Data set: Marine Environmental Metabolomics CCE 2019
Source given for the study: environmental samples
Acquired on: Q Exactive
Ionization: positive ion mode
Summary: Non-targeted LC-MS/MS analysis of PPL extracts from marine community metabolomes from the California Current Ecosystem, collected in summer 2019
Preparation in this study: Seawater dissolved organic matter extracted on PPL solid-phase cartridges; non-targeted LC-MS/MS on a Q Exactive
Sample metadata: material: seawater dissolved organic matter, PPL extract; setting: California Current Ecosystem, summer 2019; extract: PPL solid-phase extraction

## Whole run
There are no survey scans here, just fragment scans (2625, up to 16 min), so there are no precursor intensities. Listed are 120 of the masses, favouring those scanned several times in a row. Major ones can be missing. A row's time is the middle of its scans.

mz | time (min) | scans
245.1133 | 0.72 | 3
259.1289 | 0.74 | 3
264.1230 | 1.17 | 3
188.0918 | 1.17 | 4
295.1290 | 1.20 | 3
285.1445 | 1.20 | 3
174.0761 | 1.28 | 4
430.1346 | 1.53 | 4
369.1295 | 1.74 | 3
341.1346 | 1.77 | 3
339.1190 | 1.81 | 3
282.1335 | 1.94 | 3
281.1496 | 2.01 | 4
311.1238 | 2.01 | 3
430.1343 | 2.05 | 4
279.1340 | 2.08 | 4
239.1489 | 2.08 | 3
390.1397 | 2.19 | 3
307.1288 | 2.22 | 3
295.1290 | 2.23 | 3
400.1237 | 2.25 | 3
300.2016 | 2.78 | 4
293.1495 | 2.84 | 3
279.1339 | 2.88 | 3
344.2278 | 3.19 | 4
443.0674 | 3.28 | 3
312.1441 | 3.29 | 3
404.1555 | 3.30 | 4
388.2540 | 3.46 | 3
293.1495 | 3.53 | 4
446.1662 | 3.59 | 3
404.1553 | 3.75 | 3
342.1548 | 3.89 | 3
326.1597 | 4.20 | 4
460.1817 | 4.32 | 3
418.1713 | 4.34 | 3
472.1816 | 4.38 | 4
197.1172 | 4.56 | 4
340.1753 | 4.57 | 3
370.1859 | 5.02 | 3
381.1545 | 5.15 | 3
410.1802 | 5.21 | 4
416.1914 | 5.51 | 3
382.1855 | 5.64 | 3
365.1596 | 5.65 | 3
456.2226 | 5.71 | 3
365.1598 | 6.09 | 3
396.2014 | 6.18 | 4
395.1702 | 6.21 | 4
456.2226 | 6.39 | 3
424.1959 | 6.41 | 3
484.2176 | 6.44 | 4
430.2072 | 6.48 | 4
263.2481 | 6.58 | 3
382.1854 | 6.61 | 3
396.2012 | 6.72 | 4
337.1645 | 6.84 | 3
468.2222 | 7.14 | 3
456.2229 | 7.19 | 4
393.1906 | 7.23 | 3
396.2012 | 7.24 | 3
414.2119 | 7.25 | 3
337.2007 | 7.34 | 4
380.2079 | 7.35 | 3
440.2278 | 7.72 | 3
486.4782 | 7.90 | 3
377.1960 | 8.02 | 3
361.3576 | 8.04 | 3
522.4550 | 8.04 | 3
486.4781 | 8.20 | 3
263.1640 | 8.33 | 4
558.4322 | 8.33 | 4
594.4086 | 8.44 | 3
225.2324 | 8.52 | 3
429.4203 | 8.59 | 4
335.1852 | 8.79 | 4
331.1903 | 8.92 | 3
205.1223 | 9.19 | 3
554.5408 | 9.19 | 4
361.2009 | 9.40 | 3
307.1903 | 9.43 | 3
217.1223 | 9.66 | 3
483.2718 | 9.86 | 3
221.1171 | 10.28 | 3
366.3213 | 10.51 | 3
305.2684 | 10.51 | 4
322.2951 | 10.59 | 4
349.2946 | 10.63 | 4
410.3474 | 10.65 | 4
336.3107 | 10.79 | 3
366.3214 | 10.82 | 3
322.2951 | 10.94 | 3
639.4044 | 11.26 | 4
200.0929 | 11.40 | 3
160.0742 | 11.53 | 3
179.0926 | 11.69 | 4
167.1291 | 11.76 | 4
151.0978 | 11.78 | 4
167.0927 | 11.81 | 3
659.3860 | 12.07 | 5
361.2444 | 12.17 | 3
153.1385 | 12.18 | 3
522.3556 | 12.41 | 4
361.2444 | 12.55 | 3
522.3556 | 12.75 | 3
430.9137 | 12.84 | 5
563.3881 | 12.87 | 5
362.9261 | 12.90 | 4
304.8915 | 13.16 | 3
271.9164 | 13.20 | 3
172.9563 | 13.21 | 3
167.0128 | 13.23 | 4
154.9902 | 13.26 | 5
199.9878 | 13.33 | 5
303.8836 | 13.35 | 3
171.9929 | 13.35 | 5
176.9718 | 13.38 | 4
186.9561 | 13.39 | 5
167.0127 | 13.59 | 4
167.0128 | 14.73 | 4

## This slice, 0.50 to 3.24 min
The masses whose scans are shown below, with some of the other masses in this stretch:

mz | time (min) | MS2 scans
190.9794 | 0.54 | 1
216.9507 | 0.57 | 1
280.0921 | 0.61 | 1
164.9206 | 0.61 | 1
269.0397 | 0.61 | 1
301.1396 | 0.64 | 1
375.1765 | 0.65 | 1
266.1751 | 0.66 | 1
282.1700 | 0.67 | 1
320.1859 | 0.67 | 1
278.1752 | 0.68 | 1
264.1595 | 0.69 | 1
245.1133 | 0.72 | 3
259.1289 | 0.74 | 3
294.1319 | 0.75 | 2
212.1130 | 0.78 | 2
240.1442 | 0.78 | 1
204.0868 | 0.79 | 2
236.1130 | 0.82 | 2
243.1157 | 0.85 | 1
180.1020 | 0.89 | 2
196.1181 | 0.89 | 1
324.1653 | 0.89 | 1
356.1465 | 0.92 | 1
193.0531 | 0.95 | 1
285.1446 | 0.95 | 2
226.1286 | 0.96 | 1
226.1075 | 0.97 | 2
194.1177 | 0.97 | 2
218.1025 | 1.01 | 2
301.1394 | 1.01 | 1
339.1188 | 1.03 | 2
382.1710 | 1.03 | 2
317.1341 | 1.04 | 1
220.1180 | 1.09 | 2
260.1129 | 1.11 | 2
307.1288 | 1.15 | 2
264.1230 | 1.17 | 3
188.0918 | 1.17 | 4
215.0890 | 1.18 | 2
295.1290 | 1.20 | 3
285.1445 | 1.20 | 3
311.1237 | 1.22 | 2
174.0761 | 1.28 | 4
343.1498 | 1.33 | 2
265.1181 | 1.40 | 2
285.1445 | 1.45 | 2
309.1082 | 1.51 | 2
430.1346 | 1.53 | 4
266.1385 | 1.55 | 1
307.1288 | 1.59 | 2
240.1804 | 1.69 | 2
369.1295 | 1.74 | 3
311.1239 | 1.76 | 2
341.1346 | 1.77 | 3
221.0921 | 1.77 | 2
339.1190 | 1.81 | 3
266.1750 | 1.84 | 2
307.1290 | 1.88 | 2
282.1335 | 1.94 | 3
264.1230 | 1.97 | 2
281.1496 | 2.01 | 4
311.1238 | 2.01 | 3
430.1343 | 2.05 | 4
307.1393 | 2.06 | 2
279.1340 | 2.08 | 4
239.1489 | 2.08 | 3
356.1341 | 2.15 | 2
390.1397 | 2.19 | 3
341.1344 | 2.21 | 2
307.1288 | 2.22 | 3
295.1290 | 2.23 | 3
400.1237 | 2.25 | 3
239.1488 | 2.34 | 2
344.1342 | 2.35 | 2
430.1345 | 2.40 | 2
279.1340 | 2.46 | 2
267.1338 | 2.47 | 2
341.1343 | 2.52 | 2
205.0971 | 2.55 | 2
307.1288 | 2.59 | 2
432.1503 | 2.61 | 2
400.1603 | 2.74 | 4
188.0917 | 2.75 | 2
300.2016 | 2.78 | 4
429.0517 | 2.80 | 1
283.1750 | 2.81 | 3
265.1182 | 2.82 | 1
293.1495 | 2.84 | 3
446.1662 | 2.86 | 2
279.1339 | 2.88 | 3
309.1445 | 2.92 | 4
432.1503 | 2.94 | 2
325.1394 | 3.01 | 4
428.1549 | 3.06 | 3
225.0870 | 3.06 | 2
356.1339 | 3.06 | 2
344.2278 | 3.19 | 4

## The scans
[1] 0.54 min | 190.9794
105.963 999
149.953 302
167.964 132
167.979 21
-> Likely inorganic or metal-containing ion.

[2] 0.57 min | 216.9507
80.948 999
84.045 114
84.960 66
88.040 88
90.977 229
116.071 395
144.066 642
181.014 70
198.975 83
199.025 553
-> Likely inorganic or metal-containing ion. A better scan would help confirm this.

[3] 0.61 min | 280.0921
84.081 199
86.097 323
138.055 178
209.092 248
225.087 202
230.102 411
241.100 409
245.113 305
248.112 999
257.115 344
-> Ion formula probably C8H20NNaO6P+. A better scan would help confirm this.

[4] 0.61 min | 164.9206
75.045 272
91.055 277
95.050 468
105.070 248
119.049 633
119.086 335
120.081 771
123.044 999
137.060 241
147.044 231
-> No confident match or formula.

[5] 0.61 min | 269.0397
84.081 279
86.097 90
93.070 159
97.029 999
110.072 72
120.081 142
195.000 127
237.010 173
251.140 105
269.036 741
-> Formula candidates: C10H9N2O7+, score 0.34. Low-mass fragments fit 97.029 C5H5O2+.

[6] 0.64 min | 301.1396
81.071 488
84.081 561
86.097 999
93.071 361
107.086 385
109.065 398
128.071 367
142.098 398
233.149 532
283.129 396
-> Ion formula probably C13H21N2O6+. Another ion of the same compound would help confirm this.
Assigned peaks:
  m/z 81.071 C6H9+
  m/z 84.081 C5H10N+
  m/z 86.097 C5H12N+
  m/z 93.071 C7H9+
  m/z 107.086 C8H11+ (C5H10N2O6 lost)
  m/z 109.065 C7H9O+ (C6H12N2O5 lost)
  m/z 128.071 C6H10NO2+ (C7H11NO4 lost)

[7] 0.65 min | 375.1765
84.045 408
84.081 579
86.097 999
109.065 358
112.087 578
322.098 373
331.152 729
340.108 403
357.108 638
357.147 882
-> Likely formula C16H26N2O8 ([M+H]+, ion C16H27N2O8+). A better scan would help confirm this.
Assigned peaks:
  m/z 84.045 C4H6NO+
  m/z 84.081 C5H10N+
  m/z 86.097 C5H12N+
  m/z 109.065 C7H9O+

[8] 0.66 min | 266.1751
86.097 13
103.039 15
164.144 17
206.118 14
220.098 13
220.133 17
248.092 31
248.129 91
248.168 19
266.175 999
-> Ion formula C15H24NO3+; adduct and structure open.

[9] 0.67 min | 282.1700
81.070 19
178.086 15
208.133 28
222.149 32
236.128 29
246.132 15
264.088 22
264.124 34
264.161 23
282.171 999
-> Likely formula C15H23NO4 ([M+H]+, ion C15H24NO4+).

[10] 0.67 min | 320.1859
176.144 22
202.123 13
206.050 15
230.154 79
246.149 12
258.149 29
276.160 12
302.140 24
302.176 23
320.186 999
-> Ion formula probably C18H26NO4+.
Assigned peaks:
  m/z 176.144 C12H18N+ (C6H8O4 lost)
  m/z 202.123 C13H16NO+ (C5H10O3 lost)
  m/z 230.154 C15H20NO+ (C3H6O3 lost)
  m/z 246.149 C15H20NO2+ (C3H6O2 lost)
  m/z 258.149 C16H20NO2+ (C2H6O2 lost)
  m/z 276.160 C16H22NO3+ (C2H4O lost)
  m/z 302.176 C18H24NO3+ (H2O lost)
  m/z 320.186 precursor

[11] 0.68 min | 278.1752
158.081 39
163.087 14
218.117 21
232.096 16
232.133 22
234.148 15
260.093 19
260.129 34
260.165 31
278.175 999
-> Ion formula probably C16H24NO3+.
Assigned peaks:
  m/z 158.081 C7H12NO3+ (C9H12 lost)
  m/z 218.117 C13H16NO2+ (C3H8O lost)
  m/z 232.133 C14H18NO2+ (C2H6O lost)
  m/z 260.165 C16H22NO2+ (H2O lost)
  m/z 278.175 precursor

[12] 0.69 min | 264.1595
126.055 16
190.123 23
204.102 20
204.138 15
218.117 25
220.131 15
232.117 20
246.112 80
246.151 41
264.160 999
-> Appears at about the same time as scan 9, and the two masses fit one molecule, C15H23NO4, as [M+H]+ there and [M+H-H2O]+ here. That would make the ion C15H22NO3+.

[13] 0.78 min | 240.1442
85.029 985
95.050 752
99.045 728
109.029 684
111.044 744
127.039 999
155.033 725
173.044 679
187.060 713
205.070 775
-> Ion formula probably C9H22NO6+. Another ion of the same compound would help confirm this.
Assigned peaks:
  m/z 85.029 C4H5O2+
  m/z 95.050 C6H7O+
  m/z 99.045 C5H7O2+
  m/z 109.029 C6H5O2+
  m/z 111.044 C6H7O2+
  m/z 127.039 C6H7O3+

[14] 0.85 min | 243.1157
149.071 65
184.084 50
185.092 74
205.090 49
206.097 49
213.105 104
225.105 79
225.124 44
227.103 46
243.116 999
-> Neutral losses: H2O to 225.105, CH2O to 213.105.

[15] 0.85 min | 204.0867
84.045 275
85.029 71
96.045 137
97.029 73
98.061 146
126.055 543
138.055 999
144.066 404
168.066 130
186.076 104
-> Ion formula C8H14NO5+; adduct and structure open. May be an in-source fragment.
Assigned peaks:
  m/z 84.045 C4H6NO+ (C4H8O4 lost)
  m/z 85.029 C4H5O2+ (C4H9NO3 lost)
  m/z 96.045 C5H6NO+ (C3H8O4 lost)
  m/z 97.029 C5H5O2+ (C3H9NO3 lost)
  m/z 98.061 C5H8NO+ (C3H6O4 lost)
  m/z 126.055 C6H8NO2+ (C2H6O3 lost)
  m/z 138.055 C7H8NO2+
  m/z 144.066 C6H10NO3+ (C2H4O2 lost)
  m/z 168.066 C8H10NO3+ (2 H2O lost)
  m/z 186.076 C8H12NO4+ (H2O lost)

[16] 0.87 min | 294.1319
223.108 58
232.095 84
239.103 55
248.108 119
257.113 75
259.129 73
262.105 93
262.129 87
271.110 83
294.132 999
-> Not annotated.

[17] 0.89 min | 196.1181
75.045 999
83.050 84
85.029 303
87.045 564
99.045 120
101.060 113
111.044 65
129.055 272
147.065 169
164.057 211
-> Likely formula C7H14O5 ([M+NH4]+, ion C7H18NO5+). Class: Organooxygen compounds.
Ranked candidates for C7H14O5 [M+NH4]+:
  2-(dimethoxymethyl)oxolane-3,4-diol, COC(OC)C1OCC(O)C1O (0.04)
  5-(hydroxymethyl)-2,4-dimethoxyoxolan-3-ol, COC1OC(CO)C(OC)C1O (0.03)
  2-(hydroxymethyl)-4,5-dimethoxyoxolan-3-ol, COC1OC(CO)C(O)C1OC (0.03)
  not listed (0.90)
Assigned peaks:
  m/z 75.045 C3H7O2+ (C4H11NO3 lost)
  m/z 83.050 C5H7O+
  m/z 85.029 C4H5O2+
  m/z 87.045 C4H7O2+
  m/z 99.045 C5H7O2+
  m/z 101.060 C5H9O2+
  m/z 111.044 C6H7O2+
  m/z 129.055 C6H9O3+
  m/z 147.065 C6H11O4+

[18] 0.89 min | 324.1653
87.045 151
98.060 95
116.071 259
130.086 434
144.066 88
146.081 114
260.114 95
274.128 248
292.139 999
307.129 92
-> Likely formula C13H25NO8 ([M+H]+, ion C13H26NO8+). Class: Organooxygen compounds.
Assigned peaks:
  m/z 87.045 C4H7O2+
  m/z 98.060 C5H8NO+
  m/z 116.071 C5H10NO2+
  m/z 130.086 C6H12NO2+ (C7H14O6 lost)
  m/z 144.066 C6H10NO3+ (C7H16O5 lost)
  m/z 146.081 C6H12NO3+ (C7H14O5 lost)
  m/z 260.114 C11H18NO6+
  m/z 292.139 C12H22NO7+ (CH4O lost)

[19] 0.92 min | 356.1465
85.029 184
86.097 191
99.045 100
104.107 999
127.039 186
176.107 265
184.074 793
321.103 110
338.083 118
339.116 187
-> A weak lead: LPC 5:1;O, C13H26NO8P, [M+H]+.
Assigned peaks:
  m/z 85.029 C4H5O2+
  m/z 86.097 C5H12N+
  m/z 99.045 C5H7O2+
  m/z 104.107 C5H14NO+
  m/z 127.039 C6H7O3+
  m/z 176.107 C11H14NO+
  m/z 184.074 C5H15NO4P+ (C8H12O4 lost)

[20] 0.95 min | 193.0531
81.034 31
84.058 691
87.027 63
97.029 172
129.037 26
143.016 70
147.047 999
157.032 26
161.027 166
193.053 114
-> Likely formula C7H12O4S ([M+H]+, ion C7H13O4S+).
Assigned peaks:
  m/z 87.027 C4H7S+ (C3H6O4 lost)
  m/z 97.029 C5H5O2+
  m/z 143.016 C6H7O2S+
  m/z 147.047 C6H11O2S+ (CH2O2 lost)
  m/z 161.027 C6H9O3S+ (CH4O lost)
  m/z 193.053 precursor

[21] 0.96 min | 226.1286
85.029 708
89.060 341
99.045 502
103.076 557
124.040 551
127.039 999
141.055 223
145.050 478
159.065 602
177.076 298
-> Ion formula C8H20NO6+; adduct and structure open. Class: Organooxygen compounds.
Assigned peaks:
  m/z 85.029 C4H5O2+
  m/z 89.060 C4H9O2+ (C4H11NO4 lost)
  m/z 99.045 C5H7O2+
  m/z 103.076 C5H11O2+ (C3H9NO4 lost)
  m/z 127.039 C6H7O3+
  m/z 141.055 C7H9O3+
  m/z 145.050 C6H9O4+
  m/z 159.065 C7H11O4+
  m/z 177.076 C7H13O5+

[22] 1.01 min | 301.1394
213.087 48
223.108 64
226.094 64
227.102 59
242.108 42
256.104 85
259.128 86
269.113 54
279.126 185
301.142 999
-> Likely formula C13H20N2O6 ([M+H]+, ion C13H21N2O6+).

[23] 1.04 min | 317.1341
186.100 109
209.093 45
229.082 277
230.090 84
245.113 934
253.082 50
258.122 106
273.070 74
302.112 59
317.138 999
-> Formula candidates: C13H21N2O7+, score 0.63. If right, neutral C13H20N2O7, [M+H]+. If C13H21N2O7+: peaks explained: 253.082 C11H13N2O5+, 245.113 C10H17N2O5+, 229.082 C9H13N2O5+, 209.093 C10H13N2O3+.

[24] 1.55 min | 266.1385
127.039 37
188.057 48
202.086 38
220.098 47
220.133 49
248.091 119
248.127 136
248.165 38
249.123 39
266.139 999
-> Ion formula C14H20NO4+; adduct and structure open.

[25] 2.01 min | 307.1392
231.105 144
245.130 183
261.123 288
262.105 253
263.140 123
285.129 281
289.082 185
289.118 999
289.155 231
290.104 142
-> Not annotated.

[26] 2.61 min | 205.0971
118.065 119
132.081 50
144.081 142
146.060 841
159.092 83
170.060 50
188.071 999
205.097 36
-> Likely Tryptophan, NC(Cc1c[nH]c2ccccc12)C(=O)O (C11H12N2O2, [M+H]+). Class: Indoles and derivatives.
Ranked candidates for C11H12N2O2 [M+H]+:
  Tryptophan, NC(Cc1c[nH]c2ccccc12)C(=O)O (0.84)
  not listed (0.16)
Assigned peaks:
  m/z 118.065 C8H8N+ (C3H5NO2 lost)
  m/z 132.081 C9H10N+ (C2H3NO2 lost)
  m/z 144.081 C10H10N+ (CH3NO2 lost)
  m/z 146.060 C9H8NO+ (C2H5NO lost)
  m/z 159.092 C10H11N2+ tryptophan immonium
  m/z 170.060 C11H8NO+ (H2O + NH3 lost)
  m/z 188.071 C11H10NO2+ (NH3 lost)
  m/z 205.097 precursor

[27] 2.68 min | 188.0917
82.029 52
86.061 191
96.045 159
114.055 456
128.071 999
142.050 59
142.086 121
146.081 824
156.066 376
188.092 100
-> Likely formula C8H13NO4 ([M+H]+, ion C8H14NO4+). A better scan would help confirm this.
Ranked candidates for C8H13NO4 [M+H]+:
  methyl (2S,4R)-1-acetyl-4-hydroxypyrrolidine-2-carboxylate, COC(=O)C1CC(O)CN1C(C)=O (0.08)
  methyl (Z)-2-acetamido-4-methoxybut-2-enoate, COCC=C(NC(C)=O)C(=O)OC (0.06)
  not listed (0.86)
Assigned peaks:
  m/z 82.029 C4H4NO+ (C4H10O3 lost)
  m/z 86.061 C4H8NO+ (C4H6O3 lost)
  m/z 96.045 C5H6NO+ (C3H8O3 lost)
  m/z 114.055 C5H8NO2+ (C3H6O2 lost)
  m/z 128.071 C6H10NO2+ (C2H4O2 lost)
  m/z 142.050 C6H8NO3+ (C2H6O lost)
  m/z 142.086 C7H12NO2+ (CH2O2 lost)
  m/z 146.081 C6H12NO3+ (C2H2O lost)
  m/z 156.066 C7H10NO3+ (CH4O lost)
  m/z 188.092 precursor

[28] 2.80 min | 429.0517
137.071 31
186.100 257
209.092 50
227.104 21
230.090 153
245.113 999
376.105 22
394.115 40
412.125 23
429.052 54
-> Formula candidates: C17H18ClN2O7S+, score 0.44.

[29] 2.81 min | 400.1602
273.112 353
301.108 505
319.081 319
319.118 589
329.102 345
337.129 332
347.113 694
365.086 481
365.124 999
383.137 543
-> Likely formula C18H22O9 ([M+NH4]+, ion C18H26NO9+).
Assigned peaks:
  m/z 273.112 C16H17O4+
  m/z 301.108 C17H17O5+
  m/z 319.081 C16H15O7+
  m/z 319.118 C17H19O6+
  m/z 329.102 C18H17O6+
  m/z 337.129 C17H21O7+ (CH5NO2 lost)
  m/z 347.113 C18H19O7+ (2 H2O + NH3 lost)
  m/z 365.124 C18H21O8+ (H2O + NH3 lost)

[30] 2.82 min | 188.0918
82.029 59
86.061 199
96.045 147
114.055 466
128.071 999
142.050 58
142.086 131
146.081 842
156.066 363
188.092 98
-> Ion formula C8H14NO4+; adduct and structure open.
Assigned peaks:
  m/z 82.029 C4H4NO+ (C4H10O3 lost)
  m/z 86.061 C4H8NO+ (C4H6O3 lost)
  m/z 96.045 C5H6NO+ (C3H8O3 lost)
  m/z 114.055 C5H8NO2+ (C3H6O2 lost)
  m/z 128.071 C6H10NO2+ (C2H4O2 lost)
  m/z 142.050 C6H8NO3+ (C2H6O lost)
  m/z 142.086 C7H12NO2+ (CH2O2 lost)
  m/z 146.081 C6H12NO3+ (C2H2O lost)
  m/z 156.066 C7H10NO3+ (CH4O lost)
  m/z 188.092 precursor

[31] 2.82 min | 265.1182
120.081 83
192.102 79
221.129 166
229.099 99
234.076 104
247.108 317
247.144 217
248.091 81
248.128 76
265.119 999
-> Ion formula C13H17N2O4+; adduct and structure open.
Assigned peaks:
  m/z 120.081 C8H10N+ (C5H7NO4 lost)
  m/z 192.102 C11H14NO2+ (C2H3NO2 lost)
  m/z 221.129 C12H17N2O2+ (CO2 lost)
  m/z 229.099 C13H13N2O2+ (2 H2O lost)
  m/z 234.076 C12H12NO4+ (CH5N lost)
  m/z 247.108 C13H15N2O3+ (H2O lost)
  m/z 265.119 precursor

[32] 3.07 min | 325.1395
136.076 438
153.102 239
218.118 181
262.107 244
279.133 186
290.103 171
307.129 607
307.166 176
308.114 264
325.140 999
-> Ion formula C15H21N2O6+; adduct and structure open.
Assigned peaks:
  m/z 136.076 C8H10NO+ (C7H11NO5 lost)
  m/z 153.102 C8H13N2O+ (C7H8O5 lost)
  m/z 218.118 C13H16NO2+ (C2H5NO4 lost)
  m/z 290.103 C15H16NO5+ (H2O + NH3 lost)
  m/z 308.114 C15H18NO6+ (NH3 lost)
  m/z 325.140 precursor

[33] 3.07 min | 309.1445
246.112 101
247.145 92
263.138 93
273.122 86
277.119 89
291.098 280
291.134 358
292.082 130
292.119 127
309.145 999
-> Ion formula probably C15H21N2O5+. A better scan would help confirm this.
Assigned peaks:
  m/z 247.145 C14H19N2O2+ (CH2O3 lost)
  m/z 277.119 C14H17N2O4+ (CH4O lost)
  m/z 291.134 C15H19N2O4+ (H2O lost)
  m/z 292.119 C15H18NO5+ (NH3 lost)
  m/z 309.145 precursor

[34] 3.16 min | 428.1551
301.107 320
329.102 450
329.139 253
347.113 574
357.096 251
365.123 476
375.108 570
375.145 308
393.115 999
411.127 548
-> Likely formula C19H22O10 ([M+NH4]+, ion C19H26NO10+).
Assigned peaks:
  m/z 301.107 C17H17O5+
  m/z 329.102 C18H17O6+
  m/z 347.113 C18H19O7+
  m/z 365.123 C18H21O8+ (CH5NO2 lost)
  m/z 375.108 C19H19O8+ (2 H2O + NH3 lost)

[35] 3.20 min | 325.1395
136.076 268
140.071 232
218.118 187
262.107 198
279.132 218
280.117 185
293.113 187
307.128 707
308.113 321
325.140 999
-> Ion formula C15H21N2O6+; adduct and structure open.
Assigned peaks:
  m/z 136.076 C8H10NO+ (C7H11NO5 lost)
  m/z 140.071 C7H10NO2+ (C8H11NO4 lost)
  m/z 218.118 C13H16NO2+ (C2H5NO4 lost)
  m/z 293.113 C14H17N2O5+ (CH4O lost)
  m/z 308.113 C15H18NO6+ (NH3 lost)
  m/z 325.140 precursor

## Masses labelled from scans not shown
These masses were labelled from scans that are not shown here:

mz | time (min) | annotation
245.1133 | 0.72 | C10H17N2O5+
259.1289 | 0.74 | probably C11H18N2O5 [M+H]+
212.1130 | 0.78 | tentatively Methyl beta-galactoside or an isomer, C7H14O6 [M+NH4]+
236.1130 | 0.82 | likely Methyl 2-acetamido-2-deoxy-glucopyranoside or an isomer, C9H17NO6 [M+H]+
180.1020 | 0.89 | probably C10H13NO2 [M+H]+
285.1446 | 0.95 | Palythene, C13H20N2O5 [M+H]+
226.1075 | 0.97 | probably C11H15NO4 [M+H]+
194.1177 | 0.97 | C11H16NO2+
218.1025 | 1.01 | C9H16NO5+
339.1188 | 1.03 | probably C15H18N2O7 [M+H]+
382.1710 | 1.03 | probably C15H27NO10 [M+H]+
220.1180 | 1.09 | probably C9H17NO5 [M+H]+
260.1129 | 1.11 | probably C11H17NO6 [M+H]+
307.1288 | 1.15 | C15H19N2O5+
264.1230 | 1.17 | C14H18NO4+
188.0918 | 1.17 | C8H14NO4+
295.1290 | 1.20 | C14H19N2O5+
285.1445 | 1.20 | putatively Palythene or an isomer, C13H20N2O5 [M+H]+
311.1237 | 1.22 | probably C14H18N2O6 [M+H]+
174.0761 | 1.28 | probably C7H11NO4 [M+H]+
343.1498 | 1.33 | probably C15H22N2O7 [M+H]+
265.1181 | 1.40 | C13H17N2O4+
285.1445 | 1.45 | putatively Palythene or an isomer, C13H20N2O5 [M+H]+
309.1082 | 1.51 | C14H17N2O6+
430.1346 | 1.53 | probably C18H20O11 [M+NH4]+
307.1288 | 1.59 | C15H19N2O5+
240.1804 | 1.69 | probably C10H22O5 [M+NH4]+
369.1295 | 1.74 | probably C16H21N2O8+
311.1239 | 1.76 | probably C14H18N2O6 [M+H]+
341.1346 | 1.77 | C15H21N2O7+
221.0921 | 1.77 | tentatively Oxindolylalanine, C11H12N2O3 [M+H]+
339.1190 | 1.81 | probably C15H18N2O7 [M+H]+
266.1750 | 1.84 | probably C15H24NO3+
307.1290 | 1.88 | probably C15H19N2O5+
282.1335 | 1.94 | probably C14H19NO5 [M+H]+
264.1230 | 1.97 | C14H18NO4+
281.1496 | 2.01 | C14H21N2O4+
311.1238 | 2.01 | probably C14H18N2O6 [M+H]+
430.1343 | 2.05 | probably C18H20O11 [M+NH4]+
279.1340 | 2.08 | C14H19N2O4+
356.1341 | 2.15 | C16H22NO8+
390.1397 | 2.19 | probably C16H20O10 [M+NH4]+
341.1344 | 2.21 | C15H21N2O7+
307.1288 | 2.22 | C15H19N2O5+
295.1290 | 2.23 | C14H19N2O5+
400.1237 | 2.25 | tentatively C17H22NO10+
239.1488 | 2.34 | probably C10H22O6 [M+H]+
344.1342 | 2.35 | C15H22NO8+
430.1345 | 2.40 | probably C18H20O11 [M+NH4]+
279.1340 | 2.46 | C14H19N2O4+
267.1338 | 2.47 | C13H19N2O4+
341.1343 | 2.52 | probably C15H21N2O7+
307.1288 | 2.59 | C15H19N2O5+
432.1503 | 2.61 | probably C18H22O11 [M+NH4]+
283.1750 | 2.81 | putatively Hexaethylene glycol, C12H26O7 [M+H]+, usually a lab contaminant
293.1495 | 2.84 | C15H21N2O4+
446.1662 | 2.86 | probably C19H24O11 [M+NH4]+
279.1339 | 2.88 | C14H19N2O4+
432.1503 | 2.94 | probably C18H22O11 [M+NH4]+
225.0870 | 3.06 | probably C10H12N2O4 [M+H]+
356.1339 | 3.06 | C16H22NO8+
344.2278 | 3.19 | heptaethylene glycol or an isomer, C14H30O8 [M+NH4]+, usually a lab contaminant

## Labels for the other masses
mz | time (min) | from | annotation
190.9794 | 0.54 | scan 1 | probably an inorganic or metal-containing ion
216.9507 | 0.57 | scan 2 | probably an inorganic or metal-containing ion
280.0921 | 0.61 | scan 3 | tentatively C8H20NNaO6P+
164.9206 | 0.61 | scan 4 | unlabelled
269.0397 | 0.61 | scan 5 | unlabelled
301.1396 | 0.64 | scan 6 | tentatively C13H21N2O6+
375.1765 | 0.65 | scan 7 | probably C16H26N2O8 [M+H]+
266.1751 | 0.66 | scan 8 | probably C15H24NO3+
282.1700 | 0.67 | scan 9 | probably C15H23NO4 [M+H]+
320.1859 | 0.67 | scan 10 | tentatively C18H26NO4+
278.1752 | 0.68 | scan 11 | tentatively C16H24NO3+
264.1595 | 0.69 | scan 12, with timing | probably [M+H-H2O]+ of the molecule that gives 282.1700 (C15H23NO4)
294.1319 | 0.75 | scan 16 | unlabelled
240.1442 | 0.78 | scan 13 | tentatively C9H22NO6+
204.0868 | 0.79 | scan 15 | C8H14NO5+
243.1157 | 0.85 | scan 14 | unlabelled
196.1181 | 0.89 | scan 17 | probably C7H14O5 [M+NH4]+
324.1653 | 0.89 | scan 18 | probably C13H25NO8 [M+H]+
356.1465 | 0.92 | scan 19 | tentatively LPC 5:1;O, C13H26NO8P [M+H]+
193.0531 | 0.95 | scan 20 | probably C7H12O4S [M+H]+
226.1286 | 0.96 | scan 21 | C8H20NO6+
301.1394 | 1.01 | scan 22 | probably C13H20N2O6 [M+H]+
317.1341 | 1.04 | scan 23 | unlabelled
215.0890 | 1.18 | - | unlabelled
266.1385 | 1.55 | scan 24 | probably C14H20NO4+
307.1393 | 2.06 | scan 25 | unlabelled
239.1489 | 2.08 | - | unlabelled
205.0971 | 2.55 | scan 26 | likely Tryptophan, C11H12N2O2 [M+H]+
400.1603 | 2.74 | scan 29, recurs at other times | probably C18H22O9 [M+NH4]+ (perhaps background, or a peak's tail)
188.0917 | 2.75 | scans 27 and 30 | probably C8H13NO4 [M+H]+
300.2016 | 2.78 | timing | probably [M+NH4]+ of the molecule that gives 283.1750 (putatively Hexaethylene glycol), usually a lab contaminant
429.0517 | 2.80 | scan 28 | unlabelled
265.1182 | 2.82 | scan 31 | C13H17N2O4+
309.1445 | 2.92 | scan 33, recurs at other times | tentatively C15H21N2O5+ (perhaps background, or a peak's tail)
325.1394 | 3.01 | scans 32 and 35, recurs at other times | C15H21N2O6+ (perhaps background, or a peak's tail)
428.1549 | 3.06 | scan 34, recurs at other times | probably C19H22O10 [M+NH4]+ (perhaps background, or a peak's tail)

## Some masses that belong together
- At 0.67 min, 2 masses probably come from one molecule, C15H23NO4: 282.1700 [M+H]+ and 264.1595 [M+H-H2O]+.
- At 2.81 min, 2 masses probably come from one molecule, putatively Hexaethylene glycol (C12H26O7), usually a lab contaminant: 283.1750 [M+H]+ and 300.2016 [M+NH4]+.